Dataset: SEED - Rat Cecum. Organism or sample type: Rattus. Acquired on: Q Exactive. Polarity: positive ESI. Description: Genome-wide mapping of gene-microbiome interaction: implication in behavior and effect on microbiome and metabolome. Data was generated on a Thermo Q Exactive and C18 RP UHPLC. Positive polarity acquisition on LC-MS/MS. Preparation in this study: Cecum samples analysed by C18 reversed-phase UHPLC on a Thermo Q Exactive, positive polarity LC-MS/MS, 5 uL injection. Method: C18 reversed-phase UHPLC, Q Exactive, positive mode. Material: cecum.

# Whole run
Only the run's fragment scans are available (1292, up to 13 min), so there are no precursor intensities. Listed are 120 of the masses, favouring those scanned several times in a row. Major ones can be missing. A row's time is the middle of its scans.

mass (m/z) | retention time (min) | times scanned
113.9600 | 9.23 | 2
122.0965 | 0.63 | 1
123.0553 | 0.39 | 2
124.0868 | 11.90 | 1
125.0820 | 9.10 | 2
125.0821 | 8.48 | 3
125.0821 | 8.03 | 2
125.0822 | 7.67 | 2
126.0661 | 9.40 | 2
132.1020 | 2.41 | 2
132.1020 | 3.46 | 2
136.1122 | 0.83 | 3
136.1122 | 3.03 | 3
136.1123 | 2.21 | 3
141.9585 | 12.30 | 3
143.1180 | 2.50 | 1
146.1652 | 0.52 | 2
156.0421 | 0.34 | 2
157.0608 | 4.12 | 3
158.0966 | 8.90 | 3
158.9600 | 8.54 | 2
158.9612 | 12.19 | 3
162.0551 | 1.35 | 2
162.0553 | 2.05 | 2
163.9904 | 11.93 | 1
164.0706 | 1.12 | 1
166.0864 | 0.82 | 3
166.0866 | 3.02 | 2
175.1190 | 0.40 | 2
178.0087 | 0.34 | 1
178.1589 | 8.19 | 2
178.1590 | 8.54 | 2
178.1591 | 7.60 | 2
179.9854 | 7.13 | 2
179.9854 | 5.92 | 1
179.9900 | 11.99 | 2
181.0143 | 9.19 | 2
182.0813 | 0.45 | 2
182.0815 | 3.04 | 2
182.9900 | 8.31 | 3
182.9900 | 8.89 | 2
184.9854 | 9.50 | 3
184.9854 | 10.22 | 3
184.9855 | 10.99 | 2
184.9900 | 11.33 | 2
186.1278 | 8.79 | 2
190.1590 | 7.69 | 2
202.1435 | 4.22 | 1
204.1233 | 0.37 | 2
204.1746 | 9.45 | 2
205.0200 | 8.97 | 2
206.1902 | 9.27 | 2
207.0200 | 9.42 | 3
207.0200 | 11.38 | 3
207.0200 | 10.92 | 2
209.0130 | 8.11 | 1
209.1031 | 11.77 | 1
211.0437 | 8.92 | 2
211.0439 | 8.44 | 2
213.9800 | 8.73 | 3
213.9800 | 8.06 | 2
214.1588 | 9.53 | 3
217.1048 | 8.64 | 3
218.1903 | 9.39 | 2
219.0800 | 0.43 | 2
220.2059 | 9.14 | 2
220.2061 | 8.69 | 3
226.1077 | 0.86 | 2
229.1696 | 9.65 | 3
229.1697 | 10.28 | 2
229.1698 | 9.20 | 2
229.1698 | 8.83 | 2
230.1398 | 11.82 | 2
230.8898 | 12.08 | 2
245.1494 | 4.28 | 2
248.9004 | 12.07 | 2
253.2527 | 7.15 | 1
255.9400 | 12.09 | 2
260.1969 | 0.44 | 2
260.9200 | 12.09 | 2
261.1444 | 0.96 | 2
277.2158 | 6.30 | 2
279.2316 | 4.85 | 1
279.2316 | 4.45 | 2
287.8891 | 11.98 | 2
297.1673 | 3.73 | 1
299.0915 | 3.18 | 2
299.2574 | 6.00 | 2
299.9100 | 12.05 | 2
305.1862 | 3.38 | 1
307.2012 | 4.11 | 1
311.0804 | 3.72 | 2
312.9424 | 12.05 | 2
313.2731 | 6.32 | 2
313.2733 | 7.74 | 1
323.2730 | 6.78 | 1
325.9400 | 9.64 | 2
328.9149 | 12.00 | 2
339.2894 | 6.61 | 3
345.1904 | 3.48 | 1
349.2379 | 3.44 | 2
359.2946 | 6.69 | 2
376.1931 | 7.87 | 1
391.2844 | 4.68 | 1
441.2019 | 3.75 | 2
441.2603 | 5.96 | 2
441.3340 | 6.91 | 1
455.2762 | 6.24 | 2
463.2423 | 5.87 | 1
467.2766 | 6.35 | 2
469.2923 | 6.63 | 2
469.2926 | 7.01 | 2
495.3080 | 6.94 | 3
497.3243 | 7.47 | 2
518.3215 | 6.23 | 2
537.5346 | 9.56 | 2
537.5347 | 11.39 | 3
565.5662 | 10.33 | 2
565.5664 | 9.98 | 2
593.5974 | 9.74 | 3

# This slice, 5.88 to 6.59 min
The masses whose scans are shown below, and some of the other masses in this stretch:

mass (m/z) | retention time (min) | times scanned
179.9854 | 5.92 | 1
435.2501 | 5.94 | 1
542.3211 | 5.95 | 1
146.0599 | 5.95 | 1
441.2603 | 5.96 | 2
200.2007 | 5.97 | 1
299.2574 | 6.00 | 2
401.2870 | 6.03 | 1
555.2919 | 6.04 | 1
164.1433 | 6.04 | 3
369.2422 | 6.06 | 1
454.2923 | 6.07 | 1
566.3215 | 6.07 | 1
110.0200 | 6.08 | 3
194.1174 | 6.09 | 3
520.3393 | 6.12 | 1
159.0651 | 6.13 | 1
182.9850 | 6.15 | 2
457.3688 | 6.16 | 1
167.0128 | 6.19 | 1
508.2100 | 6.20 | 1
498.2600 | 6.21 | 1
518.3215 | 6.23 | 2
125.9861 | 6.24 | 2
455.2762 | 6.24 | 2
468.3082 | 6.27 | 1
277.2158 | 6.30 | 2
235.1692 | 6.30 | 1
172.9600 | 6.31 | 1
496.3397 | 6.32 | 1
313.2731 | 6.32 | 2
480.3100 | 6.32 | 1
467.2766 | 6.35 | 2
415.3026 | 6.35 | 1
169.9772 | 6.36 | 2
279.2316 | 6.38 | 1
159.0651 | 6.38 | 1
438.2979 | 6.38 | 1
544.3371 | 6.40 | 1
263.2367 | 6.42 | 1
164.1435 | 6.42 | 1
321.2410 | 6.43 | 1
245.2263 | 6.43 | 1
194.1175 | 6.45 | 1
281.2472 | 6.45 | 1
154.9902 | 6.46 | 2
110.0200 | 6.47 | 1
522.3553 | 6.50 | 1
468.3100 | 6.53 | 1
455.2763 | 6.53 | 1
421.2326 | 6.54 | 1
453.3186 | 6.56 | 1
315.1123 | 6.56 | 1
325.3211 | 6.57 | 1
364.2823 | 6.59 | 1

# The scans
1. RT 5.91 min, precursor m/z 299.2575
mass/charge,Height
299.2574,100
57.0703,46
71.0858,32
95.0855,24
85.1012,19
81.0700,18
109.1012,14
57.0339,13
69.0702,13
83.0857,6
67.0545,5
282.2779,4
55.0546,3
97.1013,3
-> The ion is C18H35O3+. Likely class: Glycerolipids. May be an in-source fragment.
Peak assignments: 299.2574 C18H35O3+ (precursor); 109.1012 C8H13+ (C10H22O3 lost); 97.1013 C7H13+; 95.0855 C7H11+; 85.1012 C6H13+; 83.0857 C6H11+; 81.0700 C6H9+; 71.0858 C5H11+; 69.0702 C5H9+; 67.0545 C5H7+; 57.0703 C4H9+; 57.0339 C3H5O+; 55.0546 C4H7+

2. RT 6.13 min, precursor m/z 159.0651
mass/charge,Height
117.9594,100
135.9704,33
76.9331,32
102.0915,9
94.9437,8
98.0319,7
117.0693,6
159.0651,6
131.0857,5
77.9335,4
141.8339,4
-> Likely inorganic or metal-containing ion.

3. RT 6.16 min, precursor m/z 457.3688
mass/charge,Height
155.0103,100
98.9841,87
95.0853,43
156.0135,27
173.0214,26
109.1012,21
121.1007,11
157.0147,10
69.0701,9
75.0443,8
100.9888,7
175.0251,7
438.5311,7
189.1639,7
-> Best ion formula, uncertain: C30H49O3+. Some main peaks are unassigned, so the spectrum may be mixed.

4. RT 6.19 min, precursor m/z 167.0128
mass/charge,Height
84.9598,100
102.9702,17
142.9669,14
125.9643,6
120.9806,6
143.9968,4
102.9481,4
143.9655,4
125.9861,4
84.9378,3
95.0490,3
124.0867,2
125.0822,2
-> Likely inorganic or metal-containing ion.

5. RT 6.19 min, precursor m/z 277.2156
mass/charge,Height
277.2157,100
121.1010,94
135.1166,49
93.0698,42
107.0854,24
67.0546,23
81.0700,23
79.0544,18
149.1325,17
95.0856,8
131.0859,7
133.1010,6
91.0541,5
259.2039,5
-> The ion is C18H29O2+. Likely class: Fatty Acyls.
Peak assignments: 277.2157 C18H29O2+ (precursor); 149.1325 C11H17+ (C7H12O2 lost); 135.1166 C10H15+ (C8H14O2 lost); 133.1010 C10H13+ (C8H16O2 lost); 131.0859 C10H11+ (C8H18O2 lost); 121.1010 C9H13+ (C9H16O2 lost); 107.0854 C8H11+ (C10H18O2 lost); 95.0856 C7H11+ (C11H18O2 lost); 93.0698 C7H9+ (C11H20O2 lost); 91.0541 C7H7+ (C11H22O2 lost); 81.0700 C6H9+ (C12H20O2 lost); 79.0544 C6H7+ (C12H22O2 lost); 67.0546 C5H7+

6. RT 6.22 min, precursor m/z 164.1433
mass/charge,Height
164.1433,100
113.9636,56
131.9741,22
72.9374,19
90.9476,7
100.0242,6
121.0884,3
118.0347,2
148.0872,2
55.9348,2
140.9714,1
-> Likely inorganic or metal-containing ion.

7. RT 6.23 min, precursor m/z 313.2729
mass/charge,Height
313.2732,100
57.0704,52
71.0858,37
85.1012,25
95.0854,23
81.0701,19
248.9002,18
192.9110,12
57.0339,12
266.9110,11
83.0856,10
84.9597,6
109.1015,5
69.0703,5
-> Probably MG 16:0, C19H38O4, as [M+H-H2O]+.
Peak assignments: 313.2732 C19H37O3+ (precursor); 109.1015 C8H13+; 95.0854 C7H11+; 85.1012 C6H13+; 83.0856 C6H11+; 81.0701 C6H9+; 71.0858 C5H11+; 69.0703 C5H9+; 57.0704 C4H9+; 57.0339 C3H5O+

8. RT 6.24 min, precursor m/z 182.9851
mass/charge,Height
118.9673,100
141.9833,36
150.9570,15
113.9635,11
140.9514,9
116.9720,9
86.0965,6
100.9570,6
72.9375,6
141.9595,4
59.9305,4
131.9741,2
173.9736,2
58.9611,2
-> Likely inorganic or metal-containing ion.

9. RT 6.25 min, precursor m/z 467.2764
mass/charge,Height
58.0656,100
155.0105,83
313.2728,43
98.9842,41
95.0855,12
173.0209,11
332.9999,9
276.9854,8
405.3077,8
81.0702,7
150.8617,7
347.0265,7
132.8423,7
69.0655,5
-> C22H44O8P+; most likely C22H43O8P as [M+H]+. No structure assigned. Likely class: Glycerophospholipids. This scan alone may not settle the call.
Peak assignments: 313.2728 C19H37O3+ (C3H7O5P lost); 173.0209 C3H10O6P+; 155.0105 C3H8O5P+; 98.9842 H4O4P+; 95.0855 C7H11+; 81.0702 C6H9+

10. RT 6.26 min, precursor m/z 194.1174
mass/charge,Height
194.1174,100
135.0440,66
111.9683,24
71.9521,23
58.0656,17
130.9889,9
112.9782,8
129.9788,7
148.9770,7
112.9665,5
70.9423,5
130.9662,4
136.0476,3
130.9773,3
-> C11H16NO2+; most likely C11H16NO2 as [M]+. No structure assigned.
Possible structures for C11H16NO2 [M]+ (probability): (4-carboxyphenyl)methyl-trimethylazanium, C[N+](C)(C)Cc1ccc(C(=O)O)cc1: 48%; (3-carboxyphenyl)methyl-trimethylazanium, C[N+](C)(C)Cc1cccc(C(=O)O)c1: 3%; not listed: 49%
Peak assignments: 194.1174 C11H16NO2+ (precursor); 135.0440 C8H7O2+ (C3H9N lost); 58.0656 C3H8N+ (C8H8O2 lost)

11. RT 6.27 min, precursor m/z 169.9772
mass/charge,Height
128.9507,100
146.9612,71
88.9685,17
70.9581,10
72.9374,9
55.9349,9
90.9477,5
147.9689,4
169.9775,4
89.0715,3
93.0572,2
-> Likely inorganic or metal-containing ion.

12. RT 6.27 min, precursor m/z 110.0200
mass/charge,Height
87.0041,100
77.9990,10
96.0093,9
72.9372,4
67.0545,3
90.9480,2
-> Likely inorganic or metal-containing ion. This scan alone may not settle the call.

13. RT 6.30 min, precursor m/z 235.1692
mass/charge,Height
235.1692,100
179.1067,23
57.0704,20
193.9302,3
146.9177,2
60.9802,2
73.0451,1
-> [M+H]+ of C15H22O2, probably 3,5-Ditert-butyl-4-hydroxybenzaldehyde, CC(C)(C)c1cc(C=O)cc(C(C)(C)C)c1O.
Possible structures for C15H22O2 [M+H]+ (probability): 3,5-Ditert-butyl-4-hydroxybenzaldehyde, CC(C)(C)c1cc(C=O)cc(C(C)(C)C)c1O: 76%; 3,5-Di-tert-butylsalicylaldehyde, CC(C)(C)c1cc(C=O)c(O)c(C(C)(C)C)c1: 11%; not listed: 13%
Peak assignments: 235.1692 C15H23O2+ (precursor); 179.1067 C11H15O2+ (piece *c1cc(C=O)cc(C(C)(C)C)c1O); 57.0704 C4H9+ (piece *C(C)(C)C)

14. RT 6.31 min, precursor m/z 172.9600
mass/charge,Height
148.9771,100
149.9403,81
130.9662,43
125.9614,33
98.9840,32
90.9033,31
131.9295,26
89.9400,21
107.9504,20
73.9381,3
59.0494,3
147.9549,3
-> Likely inorganic or metal-containing ion.

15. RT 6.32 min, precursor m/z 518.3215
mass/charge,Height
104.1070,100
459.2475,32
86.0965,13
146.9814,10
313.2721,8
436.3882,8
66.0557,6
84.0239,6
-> Lipid LPC 16:0 (C24H50NO7P, [M+Na]+), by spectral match. (lysophosphatidylcholine).
Peak assignments: 459.2475 C21H41NaO7P+ (C3H9N lost); 146.9814 C2H5NaO4P+; 104.1070 C5H14NO+; 86.0965 C5H12N+

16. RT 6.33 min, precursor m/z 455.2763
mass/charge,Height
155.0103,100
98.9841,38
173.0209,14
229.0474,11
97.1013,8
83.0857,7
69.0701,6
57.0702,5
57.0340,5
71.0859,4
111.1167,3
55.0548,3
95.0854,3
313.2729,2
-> A weak lead: LPG O-15:1, C21H43O8P, [M+H]+.
Peak assignments: 229.0474 C6H14O7P+; 173.0209 C3H10O6P+; 155.0103 C3H8O5P+; 98.9841 H4O4P+; 97.1013 C7H13+; 83.0857 C6H11+; 69.0701 C5H9+; 57.0702 C4H9+; 57.0340 C3H5O+

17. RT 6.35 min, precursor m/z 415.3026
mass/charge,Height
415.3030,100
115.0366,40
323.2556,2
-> Best ion formula, uncertain: C21H44NaO6+. This scan alone may not settle the call.
Peak assignments: 415.3030 C21H44NaO6+ (precursor); 323.2556 C18H36NaO3+ (C3H8O3 lost); 115.0366 C3H8NaO3+

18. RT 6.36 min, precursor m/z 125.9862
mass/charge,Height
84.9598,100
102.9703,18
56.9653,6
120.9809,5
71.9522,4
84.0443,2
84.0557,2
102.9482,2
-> Reads as calcium adduct ion (CaC3H4NO2+).

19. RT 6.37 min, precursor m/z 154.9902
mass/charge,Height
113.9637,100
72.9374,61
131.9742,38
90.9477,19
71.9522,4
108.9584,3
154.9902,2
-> Likely inorganic or metal-containing ion.

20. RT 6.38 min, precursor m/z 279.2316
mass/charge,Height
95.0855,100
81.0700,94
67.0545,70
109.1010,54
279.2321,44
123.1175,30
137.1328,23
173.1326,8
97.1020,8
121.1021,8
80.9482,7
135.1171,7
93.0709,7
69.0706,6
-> The ion is C18H31O2+. Likely class: Fatty Acyls.
Peak assignments: 279.2321 C18H31O2+ (precursor); 137.1328 C10H17+ (C8H14O2 lost); 135.1171 C10H15+ (C8H16O2 lost); 123.1175 C9H15+ (C9H16O2 lost); 121.1021 C9H13+ (C9H18O2 lost); 109.1010 C8H13+ (C10H18O2 lost); 97.1020 C7H13+ (C11H18O2 lost); 95.0855 C7H11+ (C11H20O2 lost); 81.0700 C6H9+ (C12H22O2 lost); 69.0706 C5H9+; 67.0545 C5H7+

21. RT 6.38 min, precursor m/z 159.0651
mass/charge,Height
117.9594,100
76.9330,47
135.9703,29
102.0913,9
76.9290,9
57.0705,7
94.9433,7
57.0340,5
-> Likely inorganic or metal-containing ion.

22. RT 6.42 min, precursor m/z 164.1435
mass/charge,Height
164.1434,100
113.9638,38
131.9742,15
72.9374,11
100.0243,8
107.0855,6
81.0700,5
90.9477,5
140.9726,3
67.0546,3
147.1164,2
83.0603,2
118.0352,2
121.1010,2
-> Likely inorganic or metal-containing ion. This scan alone may not settle the call.

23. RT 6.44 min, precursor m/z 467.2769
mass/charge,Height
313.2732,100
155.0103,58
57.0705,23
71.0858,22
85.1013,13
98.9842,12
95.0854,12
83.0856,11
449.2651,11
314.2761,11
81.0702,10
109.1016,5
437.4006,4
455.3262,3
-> Best ion formula, uncertain: C22H44O8P+. Likely class: Glycerophospholipids.
Peak assignments: 449.2651 C22H42O7P+ (H2O lost); 313.2732 C19H37O3+ (C3H7O5P lost); 155.0103 C3H8O5P+; 109.1016 C8H13+; 98.9842 H4O4P+; 95.0854 C7H11+; 85.1013 C6H13+; 83.0856 C6H11+; 81.0702 C6H9+; 71.0858 C5H11+; 57.0705 C4H9+

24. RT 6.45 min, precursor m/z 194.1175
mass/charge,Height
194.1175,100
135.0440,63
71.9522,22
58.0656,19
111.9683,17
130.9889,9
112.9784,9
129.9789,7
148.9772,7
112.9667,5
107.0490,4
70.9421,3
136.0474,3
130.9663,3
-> C11H16NO2+; most likely C11H16NO2 as [M]+. No structure assigned.
Possible structures for C11H16NO2 [M]+ (probability): (4-carboxyphenyl)methyl-trimethylazanium, C[N+](C)(C)Cc1ccc(C(=O)O)cc1: 48%; (3-carboxyphenyl)methyl-trimethylazanium, C[N+](C)(C)Cc1cccc(C(=O)O)c1: 3%; not listed: 49%
Peak assignments: 194.1175 C11H16NO2+ (precursor); 135.0440 C8H7O2+ (C3H9N lost); 107.0490 C7H7O+ (C4H9NO lost); 58.0656 C3H8N+ (C8H8O2 lost)

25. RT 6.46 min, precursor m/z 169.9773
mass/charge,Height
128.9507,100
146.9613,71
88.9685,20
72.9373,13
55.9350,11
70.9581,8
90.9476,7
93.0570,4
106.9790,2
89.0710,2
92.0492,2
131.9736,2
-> Likely inorganic or metal-containing ion.

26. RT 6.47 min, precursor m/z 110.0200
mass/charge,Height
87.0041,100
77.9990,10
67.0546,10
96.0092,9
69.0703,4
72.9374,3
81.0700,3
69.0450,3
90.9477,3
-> Likely inorganic or metal-containing ion. This scan alone may not settle the call.

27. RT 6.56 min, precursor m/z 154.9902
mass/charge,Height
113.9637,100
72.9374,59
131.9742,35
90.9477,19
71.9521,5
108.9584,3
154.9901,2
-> Likely inorganic or metal-containing ion.

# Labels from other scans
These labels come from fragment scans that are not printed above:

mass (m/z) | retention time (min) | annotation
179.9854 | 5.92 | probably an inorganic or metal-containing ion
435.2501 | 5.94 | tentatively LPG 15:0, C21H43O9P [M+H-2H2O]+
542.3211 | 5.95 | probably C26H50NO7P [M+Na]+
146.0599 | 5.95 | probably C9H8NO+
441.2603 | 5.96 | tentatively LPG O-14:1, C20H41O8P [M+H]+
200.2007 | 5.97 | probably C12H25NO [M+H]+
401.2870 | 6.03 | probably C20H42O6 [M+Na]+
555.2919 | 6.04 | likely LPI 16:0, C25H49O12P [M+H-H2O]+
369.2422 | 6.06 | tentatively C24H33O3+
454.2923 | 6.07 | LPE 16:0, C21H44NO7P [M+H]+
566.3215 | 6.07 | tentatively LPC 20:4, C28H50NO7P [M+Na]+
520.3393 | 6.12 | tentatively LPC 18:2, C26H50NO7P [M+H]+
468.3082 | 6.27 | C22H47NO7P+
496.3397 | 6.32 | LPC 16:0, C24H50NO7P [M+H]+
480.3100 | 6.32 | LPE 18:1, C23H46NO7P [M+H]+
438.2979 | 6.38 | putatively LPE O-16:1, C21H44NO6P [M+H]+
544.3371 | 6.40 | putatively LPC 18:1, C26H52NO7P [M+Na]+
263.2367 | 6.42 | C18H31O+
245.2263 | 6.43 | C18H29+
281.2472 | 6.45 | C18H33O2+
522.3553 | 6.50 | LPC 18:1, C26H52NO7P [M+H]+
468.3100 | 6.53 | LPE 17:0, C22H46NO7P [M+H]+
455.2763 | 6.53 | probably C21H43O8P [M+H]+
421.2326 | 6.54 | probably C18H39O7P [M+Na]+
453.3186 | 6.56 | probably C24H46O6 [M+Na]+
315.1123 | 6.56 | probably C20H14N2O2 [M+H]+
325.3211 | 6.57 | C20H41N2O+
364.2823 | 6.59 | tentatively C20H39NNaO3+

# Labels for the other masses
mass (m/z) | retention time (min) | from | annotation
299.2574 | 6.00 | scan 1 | C18H35O3+
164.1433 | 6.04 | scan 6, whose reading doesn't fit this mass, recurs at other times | unknown (perhaps background, or a peak's tail)
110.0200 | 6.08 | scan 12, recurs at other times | probably an inorganic or metal-containing ion (perhaps background, or a peak's tail)
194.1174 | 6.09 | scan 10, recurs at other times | probably C11H16NO2 [M]+ (perhaps background, or a peak's tail)
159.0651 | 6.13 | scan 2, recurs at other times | probably an inorganic or metal-containing ion (perhaps background, or a peak's tail)
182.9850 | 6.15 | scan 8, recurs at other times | probably an inorganic or metal-containing ion (perhaps background, or a peak's tail)
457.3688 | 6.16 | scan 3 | tentatively C30H49O3+ (the spectrum may be mixed)
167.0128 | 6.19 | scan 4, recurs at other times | probably an inorganic or metal-containing ion (perhaps background, or a peak's tail)
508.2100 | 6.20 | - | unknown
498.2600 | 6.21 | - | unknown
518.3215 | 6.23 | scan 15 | putatively LPC 16:0, C24H50NO7P [M+Na]+
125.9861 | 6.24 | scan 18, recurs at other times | probably a calcium adduct ion (perhaps background, or a peak's tail)
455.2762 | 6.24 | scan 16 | tentatively LPG O-15:1, C21H43O8P [M+H]+
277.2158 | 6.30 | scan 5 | C18H29O2+
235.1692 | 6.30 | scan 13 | likely 3,5-Ditert-butyl-4-hydroxybenzaldehyde, C15H22O2 [M+H]+, usually a lab contaminant
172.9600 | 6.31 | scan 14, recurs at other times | probably an inorganic or metal-containing ion (perhaps background, or a peak's tail)
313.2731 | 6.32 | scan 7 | likely MG 16:0, C19H38O4 [M+H-H2O]+
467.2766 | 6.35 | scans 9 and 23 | probably C22H43O8P [M+H]+
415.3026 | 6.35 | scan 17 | tentatively C21H44NaO6+
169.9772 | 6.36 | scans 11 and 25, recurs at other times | probably an inorganic or metal-containing ion (perhaps background, or a peak's tail)
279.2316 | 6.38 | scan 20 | C18H31O2+
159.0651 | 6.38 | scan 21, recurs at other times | probably an inorganic or metal-containing ion (perhaps background, or a peak's tail)
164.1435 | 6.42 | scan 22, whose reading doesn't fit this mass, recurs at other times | unknown (perhaps background, or a peak's tail)
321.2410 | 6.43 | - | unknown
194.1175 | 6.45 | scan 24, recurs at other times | probably C11H16NO2 [M]+ (perhaps background, or a peak's tail)
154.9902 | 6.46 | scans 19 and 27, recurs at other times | probably an inorganic or metal-containing ion (perhaps background, or a peak's tail)
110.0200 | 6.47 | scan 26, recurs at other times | probably an inorganic or metal-containing ion (perhaps background, or a peak's tail)